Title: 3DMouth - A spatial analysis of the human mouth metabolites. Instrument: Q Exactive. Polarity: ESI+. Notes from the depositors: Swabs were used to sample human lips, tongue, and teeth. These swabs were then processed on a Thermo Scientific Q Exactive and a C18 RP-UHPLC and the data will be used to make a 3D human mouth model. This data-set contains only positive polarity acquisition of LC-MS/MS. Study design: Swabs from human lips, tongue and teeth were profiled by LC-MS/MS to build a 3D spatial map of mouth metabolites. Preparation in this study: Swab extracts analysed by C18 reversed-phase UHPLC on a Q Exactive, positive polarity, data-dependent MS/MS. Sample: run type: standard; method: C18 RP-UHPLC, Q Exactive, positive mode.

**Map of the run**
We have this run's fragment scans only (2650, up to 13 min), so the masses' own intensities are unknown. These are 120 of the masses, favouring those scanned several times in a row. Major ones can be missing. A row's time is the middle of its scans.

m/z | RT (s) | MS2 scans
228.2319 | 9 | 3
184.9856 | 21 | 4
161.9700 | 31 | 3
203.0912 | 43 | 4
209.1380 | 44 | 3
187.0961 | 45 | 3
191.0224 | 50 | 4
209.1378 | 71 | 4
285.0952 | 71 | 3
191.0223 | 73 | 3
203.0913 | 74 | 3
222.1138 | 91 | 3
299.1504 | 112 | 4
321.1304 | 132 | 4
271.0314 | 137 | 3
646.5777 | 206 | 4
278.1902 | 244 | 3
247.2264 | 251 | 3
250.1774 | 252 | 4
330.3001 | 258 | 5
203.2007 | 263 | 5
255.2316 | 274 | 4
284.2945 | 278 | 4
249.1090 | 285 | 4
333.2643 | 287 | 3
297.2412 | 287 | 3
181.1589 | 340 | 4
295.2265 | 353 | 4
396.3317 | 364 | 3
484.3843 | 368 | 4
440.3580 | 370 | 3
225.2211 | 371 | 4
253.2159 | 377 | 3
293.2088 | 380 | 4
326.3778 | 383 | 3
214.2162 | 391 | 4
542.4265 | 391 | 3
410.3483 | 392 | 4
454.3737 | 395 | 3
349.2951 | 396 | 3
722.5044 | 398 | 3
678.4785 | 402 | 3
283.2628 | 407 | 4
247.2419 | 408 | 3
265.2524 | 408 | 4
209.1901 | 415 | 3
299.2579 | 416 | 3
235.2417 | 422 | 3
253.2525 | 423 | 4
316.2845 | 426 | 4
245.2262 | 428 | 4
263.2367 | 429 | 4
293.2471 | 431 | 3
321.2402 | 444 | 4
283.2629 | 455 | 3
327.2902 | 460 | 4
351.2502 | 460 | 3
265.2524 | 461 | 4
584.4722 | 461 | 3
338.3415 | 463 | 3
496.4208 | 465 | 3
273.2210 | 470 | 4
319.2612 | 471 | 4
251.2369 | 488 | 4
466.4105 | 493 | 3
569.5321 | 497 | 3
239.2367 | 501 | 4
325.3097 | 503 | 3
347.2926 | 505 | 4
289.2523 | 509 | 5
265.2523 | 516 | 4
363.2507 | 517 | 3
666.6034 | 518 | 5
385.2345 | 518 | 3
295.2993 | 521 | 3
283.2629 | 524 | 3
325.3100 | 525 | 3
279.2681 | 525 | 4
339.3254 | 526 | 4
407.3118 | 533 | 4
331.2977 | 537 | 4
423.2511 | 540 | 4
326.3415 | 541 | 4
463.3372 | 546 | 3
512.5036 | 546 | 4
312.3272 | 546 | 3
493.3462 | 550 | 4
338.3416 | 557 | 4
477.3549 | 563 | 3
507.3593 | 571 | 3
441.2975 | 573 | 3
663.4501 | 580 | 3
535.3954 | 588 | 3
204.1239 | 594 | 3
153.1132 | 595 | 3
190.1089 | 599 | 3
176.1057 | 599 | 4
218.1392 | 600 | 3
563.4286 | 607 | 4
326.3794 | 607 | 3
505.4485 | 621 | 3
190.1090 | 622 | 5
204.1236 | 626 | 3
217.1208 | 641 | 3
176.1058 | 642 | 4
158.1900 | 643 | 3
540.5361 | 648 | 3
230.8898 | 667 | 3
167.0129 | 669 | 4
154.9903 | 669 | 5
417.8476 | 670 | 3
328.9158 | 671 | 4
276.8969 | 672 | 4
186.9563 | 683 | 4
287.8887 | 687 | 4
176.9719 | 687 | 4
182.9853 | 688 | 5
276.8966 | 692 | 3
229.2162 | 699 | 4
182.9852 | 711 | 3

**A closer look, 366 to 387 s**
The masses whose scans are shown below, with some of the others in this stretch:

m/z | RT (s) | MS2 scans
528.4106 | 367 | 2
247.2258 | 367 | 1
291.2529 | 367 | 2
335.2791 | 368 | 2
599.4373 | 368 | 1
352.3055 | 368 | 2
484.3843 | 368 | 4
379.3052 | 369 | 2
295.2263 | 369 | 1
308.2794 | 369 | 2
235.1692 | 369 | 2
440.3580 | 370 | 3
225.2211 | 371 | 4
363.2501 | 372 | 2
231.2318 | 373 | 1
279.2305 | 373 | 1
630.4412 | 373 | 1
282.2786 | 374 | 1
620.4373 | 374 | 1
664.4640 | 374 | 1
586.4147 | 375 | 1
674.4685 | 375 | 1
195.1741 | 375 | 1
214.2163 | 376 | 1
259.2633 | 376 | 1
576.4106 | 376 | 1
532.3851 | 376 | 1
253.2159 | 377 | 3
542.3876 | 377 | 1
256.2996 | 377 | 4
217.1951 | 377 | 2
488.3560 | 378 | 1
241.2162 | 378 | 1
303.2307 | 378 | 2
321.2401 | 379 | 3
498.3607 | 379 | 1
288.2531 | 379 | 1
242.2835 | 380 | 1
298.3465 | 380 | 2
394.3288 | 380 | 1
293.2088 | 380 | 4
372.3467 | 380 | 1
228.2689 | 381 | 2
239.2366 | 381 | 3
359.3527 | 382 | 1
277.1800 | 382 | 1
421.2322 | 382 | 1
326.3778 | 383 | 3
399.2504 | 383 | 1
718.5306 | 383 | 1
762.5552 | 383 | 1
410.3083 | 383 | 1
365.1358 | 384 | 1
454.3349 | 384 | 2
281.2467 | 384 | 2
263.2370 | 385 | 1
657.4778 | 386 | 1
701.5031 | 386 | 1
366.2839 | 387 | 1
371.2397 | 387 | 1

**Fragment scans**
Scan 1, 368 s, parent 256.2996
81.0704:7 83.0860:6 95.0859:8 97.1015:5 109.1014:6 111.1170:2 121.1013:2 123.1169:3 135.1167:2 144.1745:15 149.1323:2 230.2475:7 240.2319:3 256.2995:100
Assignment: Composition C17H38N+; not identified further.

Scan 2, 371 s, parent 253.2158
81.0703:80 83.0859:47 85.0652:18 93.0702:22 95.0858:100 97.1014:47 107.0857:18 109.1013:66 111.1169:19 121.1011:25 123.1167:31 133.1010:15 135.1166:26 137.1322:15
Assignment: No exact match. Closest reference: FA 20:2 ([M+H]+ 309.2788), shifted by -56.0626 (-C4H8). (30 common, 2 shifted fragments) Likely C16H28O2, observed as [M+H]+. Suggests C4H8 fewer (shorter chain). Treat the relationship as a lead only.
Peaks:
m/z 81.0703 C6H9+
m/z 83.0859 C6H11+
m/z 85.0652 C5H9O+
m/z 93.0702 C7H9+
m/z 95.0858 C7H11+
m/z 97.1014 C7H13+
m/z 107.0857 C8H11+
m/z 109.1013 C8H13+
m/z 111.1169 C8H15+
m/z 121.1011 C9H13+
m/z 133.1010 C10H13+
m/z 135.1166 C10H15+
m/z 137.1322 C10H17+

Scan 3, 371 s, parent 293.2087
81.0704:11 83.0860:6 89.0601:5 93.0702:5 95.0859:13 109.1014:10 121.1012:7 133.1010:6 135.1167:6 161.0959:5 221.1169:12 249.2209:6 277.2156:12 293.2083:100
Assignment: Composition C16H30NaO3+; not identified further. This ion alone may not settle the call.
Peaks:
m/z 81.0704 C6H9+
m/z 83.0860 C6H11+
m/z 93.0702 C7H9+
m/z 95.0859 C7H11+
m/z 109.1014 C8H13+
m/z 121.1012 C9H13+
m/z 133.1010 C10H13+
m/z 135.1167 C10H15+
m/z 293.2083 C16H30NaO3+ precursor

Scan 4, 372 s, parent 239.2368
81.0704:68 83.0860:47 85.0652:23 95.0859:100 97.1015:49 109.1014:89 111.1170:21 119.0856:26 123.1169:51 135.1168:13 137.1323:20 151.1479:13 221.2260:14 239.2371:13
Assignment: Composition C16H31O+; not identified further.
Peaks:
m/z 81.0704 C6H9+
m/z 83.0860 C6H11+
m/z 85.0652 C5H9O+
m/z 95.0859 C7H11+
m/z 97.1015 C7H13+
m/z 109.1014 C8H13+
m/z 111.1170 C8H15+
m/z 137.1323 C10H17+
m/z 151.1479 C11H19+ loss of C5H12O
m/z 221.2260 C16H29+ loss of H2O
m/z 239.2371 C16H31O+ precursor

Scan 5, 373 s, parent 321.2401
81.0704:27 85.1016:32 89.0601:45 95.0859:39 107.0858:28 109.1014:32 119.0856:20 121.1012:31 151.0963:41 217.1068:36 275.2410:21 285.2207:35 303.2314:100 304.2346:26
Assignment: Mass differences fit H2O to 303.2314, 2 H2O to 285.2207. Low-mass fragments fit 121.1012 C9H13+, 119.0856 C9H11+, 109.1014 C8H13+, 107.0858 C8H11+, 95.0859 C7H11+, 89.0601 C4H9O2+, 85.1016 C6H13+, 81.0704 C6H9+. Commonly read as 89.0601 (polyethylene glycol unit), though other structures fit. No formula scored well. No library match.

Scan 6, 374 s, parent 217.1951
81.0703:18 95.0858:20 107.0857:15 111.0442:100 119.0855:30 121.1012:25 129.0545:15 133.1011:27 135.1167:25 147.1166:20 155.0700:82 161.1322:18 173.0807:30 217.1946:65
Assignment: Elutes with scan 2, and the two masses fit one molecule, C16H28O2, as [M+H]+ there and [M+H-2H2O]+ here. So this ion is probably C16H25+.
Peaks:
m/z 81.0703 C6H9+
m/z 95.0858 C7H11+
m/z 107.0857 C8H11+
m/z 119.0855 C9H11+ loss of C7H14
m/z 121.1012 C9H13+ loss of C7H12
m/z 133.1011 C10H13+ loss of C6H12
m/z 135.1167 C10H15+ loss of C6H10
m/z 147.1166 C11H15+ loss of C5H10
m/z 161.1322 C12H17+ loss of C4H8
m/z 217.1946 C16H25+ precursor

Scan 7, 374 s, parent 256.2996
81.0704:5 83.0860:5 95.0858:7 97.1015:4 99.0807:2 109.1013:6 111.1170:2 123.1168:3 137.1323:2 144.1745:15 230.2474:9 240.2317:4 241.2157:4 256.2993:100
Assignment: Composition C17H38N+; not identified further.

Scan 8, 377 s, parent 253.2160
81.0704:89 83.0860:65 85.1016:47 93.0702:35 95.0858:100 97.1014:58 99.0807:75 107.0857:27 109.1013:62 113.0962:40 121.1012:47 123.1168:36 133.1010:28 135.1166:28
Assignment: Level 3: related to FA 20:2, with -C4H8 (-56.0626 Da). (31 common, 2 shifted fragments) Likely C16H28O2, observed as [M+H]+. Suggests C4H8 fewer (shorter chain). The scaffold is a hypothesis.
Peaks:
m/z 81.0704 C6H9+
m/z 83.0860 C6H11+
m/z 85.1016 C6H13+
m/z 93.0702 C7H9+
m/z 95.0858 C7H11+
m/z 97.1014 C7H13+
m/z 99.0807 C6H11O+
m/z 107.0857 C8H11+
m/z 109.1013 C8H13+
m/z 121.1012 C9H13+
m/z 133.1010 C10H13+
m/z 135.1166 C10H15+

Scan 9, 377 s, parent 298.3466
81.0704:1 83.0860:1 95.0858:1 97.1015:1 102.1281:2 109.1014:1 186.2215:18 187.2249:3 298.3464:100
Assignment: Composition C20H44N+; not identified further. Likely class: Organonitrogen compounds.
Peaks:
m/z 83.0860 C6H11+
m/z 97.1015 C7H13+
m/z 102.1281 C6H16N+
m/z 186.2215 C12H28N+
m/z 298.3464 C20H44N+ precursor

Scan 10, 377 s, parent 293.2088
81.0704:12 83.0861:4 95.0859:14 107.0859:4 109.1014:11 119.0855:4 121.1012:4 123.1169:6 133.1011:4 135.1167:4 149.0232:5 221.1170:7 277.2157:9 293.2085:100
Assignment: Composition C16H30NaO3+; not identified further. This ion alone may not settle the call.
Peaks:
m/z 81.0704 C6H9+
m/z 83.0861 C6H11+
m/z 95.0859 C7H11+
m/z 107.0859 C8H11+
m/z 109.1014 C8H13+
m/z 119.0855 C9H11+
m/z 121.1012 C9H13+
m/z 133.1011 C10H13+
m/z 135.1167 C10H15+
m/z 293.2085 C16H30NaO3+ precursor

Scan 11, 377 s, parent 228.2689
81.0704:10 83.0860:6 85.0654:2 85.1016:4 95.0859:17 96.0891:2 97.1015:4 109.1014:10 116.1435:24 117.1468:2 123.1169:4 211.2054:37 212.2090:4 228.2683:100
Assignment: Composition C15H34N+; not identified further.

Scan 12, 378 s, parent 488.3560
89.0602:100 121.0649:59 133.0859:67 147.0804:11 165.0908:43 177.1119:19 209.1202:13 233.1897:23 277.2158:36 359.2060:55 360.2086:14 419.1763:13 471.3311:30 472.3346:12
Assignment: [M+NH4]+ of C26H46O7, probably CC(C)(C)CC(C)(C)c1ccc(OCCOCCOCCOCCOCCOCCO)cc1. Likely class: Benzene and substituted derivatives.
Peaks:
m/z 121.0649 C8H9O+
m/z 147.0804 C10H11O+
m/z 165.0908 C10H13O2+
m/z 209.1202 C15H15N+•
m/z 233.1897 C16H25O+ from *CCOc1ccc(C(C)(C)CC(C)(C)C)cc1
m/z 359.2060 C18H31O7+ from *c1ccc(OCCOCCOCCOCCOCCOCCO)cc1
m/z 471.3311 C26H47O7+ loss of NH3
Chance of each structure for C26H46O7 [M+NH4]+:
CC(C)(C)CC(C)(C)c1ccc(OCCOCCOCCOCCOCCOCCO)cc1 (76%)
none of these (24%)

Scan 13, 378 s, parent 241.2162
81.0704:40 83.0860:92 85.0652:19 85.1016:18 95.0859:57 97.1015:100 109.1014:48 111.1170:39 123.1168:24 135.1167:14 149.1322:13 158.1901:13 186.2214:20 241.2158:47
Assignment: Composition C15H29O2+; not identified further.
Peaks:
m/z 81.0704 C6H9+
m/z 83.0860 C6H11+
m/z 85.0652 C5H9O+
m/z 85.1016 C6H13+
m/z 95.0859 C7H11+
m/z 97.1015 C7H13+
m/z 109.1014 C8H13+
m/z 111.1170 C8H15+
m/z 241.2158 C15H29O2+ precursor

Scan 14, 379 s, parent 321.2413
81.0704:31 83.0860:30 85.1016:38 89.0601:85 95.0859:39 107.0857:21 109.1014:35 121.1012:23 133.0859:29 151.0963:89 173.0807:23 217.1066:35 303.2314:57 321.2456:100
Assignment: Mass differences fit H2O to 303.2314. Low-mass fragments fit 133.0859 C6H13O3+, 121.1012 C9H13+, 109.1014 C8H13+, 107.0857 C8H11+, 95.0859 C7H11+, 89.0601 C4H9O2+, 85.1016 C6H13+, 83.0860 C6H11+, 81.0704 C6H9+. Commonly read as 133.0859 (polyethylene glycol unit), 89.0601 (polyethylene glycol unit), though other structures fit. No formula scored well. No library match.

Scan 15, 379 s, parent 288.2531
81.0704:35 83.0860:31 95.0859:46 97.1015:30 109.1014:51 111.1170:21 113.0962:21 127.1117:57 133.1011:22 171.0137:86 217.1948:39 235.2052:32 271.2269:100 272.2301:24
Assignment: Likely formula C16H30O3 ([M+NH4]+, ion C16H34NO3+).
Peaks:
m/z 81.0704 C6H9+
m/z 83.0860 C6H11+
m/z 95.0859 C7H11+
m/z 97.1015 C7H13+
m/z 109.1014 C8H13+
m/z 111.1170 C8H15+
m/z 113.0962 C7H13O+
m/z 127.1117 C8H15O+
m/z 133.1011 C10H13+
m/z 217.1948 C16H25+
m/z 235.2052 C16H27O+ loss of 2 H2O + NH3
m/z 271.2269 C16H31O3+ loss of NH3

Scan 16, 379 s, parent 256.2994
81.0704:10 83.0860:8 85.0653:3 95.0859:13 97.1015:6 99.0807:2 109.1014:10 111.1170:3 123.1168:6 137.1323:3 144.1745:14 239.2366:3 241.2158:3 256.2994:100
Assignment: Composition C17H38N+; not identified further. A better scan would help confirm this.

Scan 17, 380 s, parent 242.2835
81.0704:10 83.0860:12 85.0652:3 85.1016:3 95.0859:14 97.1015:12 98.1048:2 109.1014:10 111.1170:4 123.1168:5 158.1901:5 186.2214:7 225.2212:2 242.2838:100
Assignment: Composition C16H36N+; not identified further.

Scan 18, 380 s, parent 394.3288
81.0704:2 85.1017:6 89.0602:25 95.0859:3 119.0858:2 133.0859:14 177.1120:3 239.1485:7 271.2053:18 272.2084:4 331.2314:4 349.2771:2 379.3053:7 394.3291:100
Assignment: Composition C22H45NNaO3+; not identified further. This ion alone may not settle the call.
Peaks:
m/z 81.0704 C6H9+
m/z 85.1017 C6H13+
m/z 95.0859 C7H11+
m/z 119.0858 C9H11+
m/z 394.3291 C22H45NNaO3+ precursor

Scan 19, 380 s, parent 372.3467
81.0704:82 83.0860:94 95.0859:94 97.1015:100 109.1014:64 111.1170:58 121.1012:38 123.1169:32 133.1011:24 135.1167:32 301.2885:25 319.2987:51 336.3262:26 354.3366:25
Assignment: Composition C22H46NO3+; not identified further.
Peaks:
m/z 81.0704 C6H9+
m/z 83.0860 C6H11+
m/z 95.0859 C7H11+
m/z 97.1015 C7H13+
m/z 109.1014 C8H13+
m/z 111.1170 C8H15+
m/z 121.1012 C9H13+
m/z 133.1011 C10H13+
m/z 135.1167 C10H15+
m/z 301.2885 C22H37+
m/z 336.3262 C22H42NO+ loss of 2 H2O
m/z 354.3366 C22H44NO2+ loss of H2O

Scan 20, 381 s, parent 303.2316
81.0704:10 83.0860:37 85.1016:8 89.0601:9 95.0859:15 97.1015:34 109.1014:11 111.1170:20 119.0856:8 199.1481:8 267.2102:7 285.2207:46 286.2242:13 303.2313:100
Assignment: Composition C20H31O2+; not identified further.
Peaks:
m/z 81.0704 C6H9+
m/z 83.0860 C6H11+
m/z 85.1016 C6H13+
m/z 95.0859 C7H11+
m/z 97.1015 C7H13+
m/z 109.1014 C8H13+
m/z 111.1170 C8H15+
m/z 119.0856 C9H11+
m/z 199.1481 C15H19+
m/z 267.2102 C20H27+ loss of 2 H2O
m/z 285.2207 C20H29O+ loss of H2O
m/z 303.2313 C20H31O2+ precursor

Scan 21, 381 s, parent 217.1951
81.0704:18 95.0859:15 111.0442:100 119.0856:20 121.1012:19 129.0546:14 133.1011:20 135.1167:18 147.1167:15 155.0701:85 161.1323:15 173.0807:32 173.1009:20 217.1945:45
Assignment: Appears at about the same time as scan 2, and together they fit one molecule, C16H28O2, as [M+H]+ there and [M+H-2H2O]+ here. The ion is then C16H25+.

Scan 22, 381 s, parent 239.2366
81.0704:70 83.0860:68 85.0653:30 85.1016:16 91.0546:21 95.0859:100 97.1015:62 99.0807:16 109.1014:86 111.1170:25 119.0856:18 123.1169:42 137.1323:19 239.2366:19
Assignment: Composition C16H31O+; not identified further. Likely class: Fatty Acyls.
Peaks:
m/z 81.0704 C6H9+
m/z 83.0860 C6H11+
m/z 85.0653 C5H9O+
m/z 85.1016 C6H13+
m/z 95.0859 C7H11+
m/z 97.1015 C7H13+
m/z 99.0807 C6H11O+
m/z 109.1014 C8H13+
m/z 111.1170 C8H15+
m/z 137.1323 C10H17+
m/z 239.2366 C16H31O+ precursor

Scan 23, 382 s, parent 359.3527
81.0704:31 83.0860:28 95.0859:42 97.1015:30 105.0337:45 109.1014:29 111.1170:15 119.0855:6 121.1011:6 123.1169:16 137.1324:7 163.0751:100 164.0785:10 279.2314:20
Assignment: Tentative formulas, best first: C22H47O3+ 0.53. The first would be C22H46O3 as [M+H]+. If C22H47O3+: fragments: 137.1324 C10H17+, 121.1011 C9H13+, 111.1170 C8H15+, 109.1014 C8H13+, 97.1015 C7H13+, 95.0859 C7H11+, 83.0860 C6H11+, 81.0704 C6H9+. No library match.

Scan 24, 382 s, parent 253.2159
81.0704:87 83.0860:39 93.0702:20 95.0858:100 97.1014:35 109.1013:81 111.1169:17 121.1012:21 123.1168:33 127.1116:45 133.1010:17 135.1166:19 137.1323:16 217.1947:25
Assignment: Appears at about the same time as scan 15, and together they fit one molecule, C16H30O3, as [M+NH4]+ there and [M+H-H2O]+ here. So this ion is probably C16H29O2+.
Peaks:
m/z 81.0704 C6H9+
m/z 83.0860 C6H11+
m/z 93.0702 C7H9+
m/z 95.0858 C7H11+
m/z 97.1014 C7H13+
m/z 109.1013 C8H13+
m/z 111.1169 C8H15+
m/z 121.1012 C9H13+
m/z 133.1010 C10H13+
m/z 135.1166 C10H15+
m/z 137.1323 C10H17+
m/z 217.1947 C16H25+ loss of 2 H2O

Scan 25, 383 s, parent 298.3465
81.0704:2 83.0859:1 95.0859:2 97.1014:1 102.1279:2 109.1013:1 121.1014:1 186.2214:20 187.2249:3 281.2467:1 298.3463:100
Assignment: Composition C20H44N+; not identified further. Likely class: Organonitrogen compounds.
Peaks:
m/z 83.0859 C6H11+
m/z 97.1014 C7H13+
m/z 102.1279 C6H16N+
m/z 186.2214 C12H28N+
m/z 298.3463 C20H44N+ precursor

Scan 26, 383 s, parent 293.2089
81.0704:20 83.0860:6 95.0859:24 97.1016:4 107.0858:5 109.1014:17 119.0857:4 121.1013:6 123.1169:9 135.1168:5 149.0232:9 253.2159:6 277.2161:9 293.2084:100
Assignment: Elutes with scan 15, and the two masses fit one molecule, C16H30O3, as [M+NH4]+ there and [M+Na]+ here. So this ion is probably C16H30NaO3+.
Peaks:
m/z 81.0704 C6H9+
m/z 83.0860 C6H11+
m/z 95.0859 C7H11+
m/z 97.1016 C7H13+
m/z 107.0858 C8H11+
m/z 109.1014 C8H13+
m/z 119.0857 C9H11+
m/z 121.1013 C9H13+
m/z 135.1168 C10H15+
m/z 253.2159 C16H29O2+ loss of HNaO
m/z 293.2084 C16H30NaO3+ precursor

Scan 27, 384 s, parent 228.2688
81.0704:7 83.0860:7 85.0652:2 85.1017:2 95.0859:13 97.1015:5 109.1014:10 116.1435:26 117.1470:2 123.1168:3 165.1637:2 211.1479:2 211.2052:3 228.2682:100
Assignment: Composition C15H34N+; not identified further.
Peaks:
m/z 83.0860 C6H11+
m/z 85.1017 C6H13+
m/z 97.1015 C7H13+
m/z 116.1435 C7H18N+
m/z 228.2682 C15H34N+ precursor

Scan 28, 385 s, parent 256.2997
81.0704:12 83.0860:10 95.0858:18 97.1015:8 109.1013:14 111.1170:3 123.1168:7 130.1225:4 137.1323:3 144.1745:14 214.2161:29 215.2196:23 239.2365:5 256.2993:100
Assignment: Composition C17H38N+; not identified further. A better scan would help confirm this.

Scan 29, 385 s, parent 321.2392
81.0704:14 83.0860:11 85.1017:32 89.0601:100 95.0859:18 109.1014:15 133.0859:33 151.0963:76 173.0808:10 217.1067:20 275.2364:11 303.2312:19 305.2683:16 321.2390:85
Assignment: Tentative composition C18H34NaO3+. A better scan would help confirm this.
Peaks:
m/z 81.0704 C6H9+
m/z 83.0860 C6H11+
m/z 85.1017 C6H13+
m/z 95.0859 C7H11+
m/z 109.1014 C8H13+
m/z 303.2312 C18H32NaO2+ loss of H2O
m/z 321.2390 C18H34NaO3+ precursor

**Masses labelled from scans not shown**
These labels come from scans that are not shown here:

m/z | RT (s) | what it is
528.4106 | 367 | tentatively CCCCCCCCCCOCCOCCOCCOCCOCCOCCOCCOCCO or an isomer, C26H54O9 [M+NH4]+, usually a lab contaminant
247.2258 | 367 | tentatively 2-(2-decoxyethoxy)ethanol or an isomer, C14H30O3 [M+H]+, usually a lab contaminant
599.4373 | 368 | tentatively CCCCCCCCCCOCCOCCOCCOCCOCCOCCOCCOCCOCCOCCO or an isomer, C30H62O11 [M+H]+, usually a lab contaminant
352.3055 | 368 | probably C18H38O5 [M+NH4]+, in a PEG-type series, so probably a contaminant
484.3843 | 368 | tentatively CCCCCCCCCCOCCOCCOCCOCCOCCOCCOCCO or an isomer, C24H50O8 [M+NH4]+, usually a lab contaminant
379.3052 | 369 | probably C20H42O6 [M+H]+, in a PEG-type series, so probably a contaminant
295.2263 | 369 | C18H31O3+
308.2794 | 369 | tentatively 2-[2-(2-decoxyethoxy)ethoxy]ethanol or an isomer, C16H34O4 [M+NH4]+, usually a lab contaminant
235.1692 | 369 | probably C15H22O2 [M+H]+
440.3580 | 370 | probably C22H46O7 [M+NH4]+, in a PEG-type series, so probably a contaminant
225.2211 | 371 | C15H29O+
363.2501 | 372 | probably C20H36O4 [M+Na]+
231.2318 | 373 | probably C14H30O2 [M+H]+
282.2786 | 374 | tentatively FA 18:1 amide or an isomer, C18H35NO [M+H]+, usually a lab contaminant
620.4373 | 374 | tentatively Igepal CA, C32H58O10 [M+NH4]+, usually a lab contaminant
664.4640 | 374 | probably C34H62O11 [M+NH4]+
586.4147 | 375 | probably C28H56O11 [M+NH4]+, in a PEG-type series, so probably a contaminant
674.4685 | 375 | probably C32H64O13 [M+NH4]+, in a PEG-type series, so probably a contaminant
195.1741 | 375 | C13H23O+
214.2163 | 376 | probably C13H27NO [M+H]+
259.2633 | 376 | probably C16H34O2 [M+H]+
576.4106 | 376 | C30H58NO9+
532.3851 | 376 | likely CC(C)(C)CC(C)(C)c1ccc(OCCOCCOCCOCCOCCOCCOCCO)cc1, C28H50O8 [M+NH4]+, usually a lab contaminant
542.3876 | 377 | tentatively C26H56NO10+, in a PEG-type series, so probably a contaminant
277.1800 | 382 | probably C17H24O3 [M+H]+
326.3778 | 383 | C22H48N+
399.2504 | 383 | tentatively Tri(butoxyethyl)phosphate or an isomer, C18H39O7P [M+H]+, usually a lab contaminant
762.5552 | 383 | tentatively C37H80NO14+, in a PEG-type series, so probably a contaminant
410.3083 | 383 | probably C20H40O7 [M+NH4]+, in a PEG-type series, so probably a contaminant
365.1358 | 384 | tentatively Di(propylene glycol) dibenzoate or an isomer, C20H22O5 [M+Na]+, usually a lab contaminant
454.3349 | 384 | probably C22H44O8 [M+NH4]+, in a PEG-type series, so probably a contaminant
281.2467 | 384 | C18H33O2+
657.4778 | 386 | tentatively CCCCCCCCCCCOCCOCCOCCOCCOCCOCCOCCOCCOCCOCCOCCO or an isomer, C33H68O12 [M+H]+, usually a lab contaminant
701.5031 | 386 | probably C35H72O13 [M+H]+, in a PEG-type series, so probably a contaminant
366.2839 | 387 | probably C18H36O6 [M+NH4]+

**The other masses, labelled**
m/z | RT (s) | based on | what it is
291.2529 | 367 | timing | probably [M+H]+ of the molecule that gives 308.2794 (tentatively 2-[2-(2-decoxyethoxy)ethoxy]ethanol or an isomer), usually a lab contaminant
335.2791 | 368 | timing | probably [M+H]+ of the molecule that gives 352.3055 (C18H38O5), in a PEG-type series, so probably a contaminant
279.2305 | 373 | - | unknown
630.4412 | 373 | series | probably an ethoxylated polymer, one of a series 44.026 Da apart in neutral mass
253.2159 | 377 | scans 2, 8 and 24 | probably C16H28O2 [M+H]+
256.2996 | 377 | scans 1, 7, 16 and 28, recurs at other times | probably C17H38N+ (perhaps background, or a peak's tail)
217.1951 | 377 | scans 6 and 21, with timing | probably [M+H-2H2O]+ of the molecule that gives 253.2159 (C16H28O2)
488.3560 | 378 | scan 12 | likely CC(C)(C)CC(C)(C)c1ccc(OCCOCCOCCOCCOCCOCCO)cc1, C26H46O7 [M+NH4]+, usually a lab contaminant
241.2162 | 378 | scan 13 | C15H29O2+
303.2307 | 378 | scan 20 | C20H31O2+
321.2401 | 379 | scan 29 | tentatively C18H34NaO3+
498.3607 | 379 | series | probably an ethoxylated polymer, one of a series 44.026 Da apart in neutral mass
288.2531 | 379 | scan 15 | probably C16H30O3 [M+NH4]+
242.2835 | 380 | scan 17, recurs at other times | probably C16H36N+ (perhaps background, or a peak's tail)
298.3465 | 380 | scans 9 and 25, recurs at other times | C20H44N+ (perhaps background, or a peak's tail)
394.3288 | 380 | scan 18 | probably C22H45NNaO3+
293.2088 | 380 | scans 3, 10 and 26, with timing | probably [M+Na]+ of the molecule that gives 288.2531 (C16H30O3)
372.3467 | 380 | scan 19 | C22H46NO3+
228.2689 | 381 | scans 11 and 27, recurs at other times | probably C15H34N+ (perhaps background, or a peak's tail)
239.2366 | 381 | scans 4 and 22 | C16H31O+
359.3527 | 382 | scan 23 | unknown
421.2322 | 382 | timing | probably [M+Na]+ of the molecule that gives 399.2504 (tentatively Tri(butoxyethyl)phosphate or an isomer), usually a lab contaminant
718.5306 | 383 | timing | probably [M+NH4]+ of the molecule that gives 701.5031 (C35H72O13), in a PEG-type series, so probably a contaminant
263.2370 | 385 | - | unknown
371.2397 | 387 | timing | probably [M+Na]+ of the molecule that gives 366.2839 (C18H36O6)

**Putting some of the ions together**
- At 368 s, 2 masses probably come from one molecule, C18H38O5, in a PEG-type series, so probably a contaminant: 352.3055 [M+NH4]+ and 335.2791 [M+H]+.
- At 369 s, 2 masses probably come from one molecule, tentatively 2-[2-(2-decoxyethoxy)ethoxy]ethanol or an isomer (C16H34O4), usually a lab contaminant: 308.2794 [M+NH4]+ and 291.2529 [M+H]+.
- At 377 s, 2 masses probably come from one molecule, C16H28O2: 253.2159 [M+H]+ and 217.1951 [M+H-2H2O]+.
- At 379 s, 2 masses probably come from one molecule, C16H30O3: 288.2531 [M+NH4]+ and 293.2088 [M+Na]+.
- At 383 s, 2 masses probably come from one molecule, tentatively Tri(butoxyethyl)phosphate or an isomer (C18H39O7P), usually a lab contaminant: 399.2504 [M+H]+ and 421.2322 [M+Na]+.
- At 386 s, 2 masses probably come from one molecule, C35H72O13, in a PEG-type series, so probably a contaminant: 701.5031 [M+H]+ and 718.5306 [M+NH4]+.
- At 387 s, 2 masses probably come from one molecule, C18H36O6: 366.2839 [M+NH4]+ and 371.2397 [M+Na]+.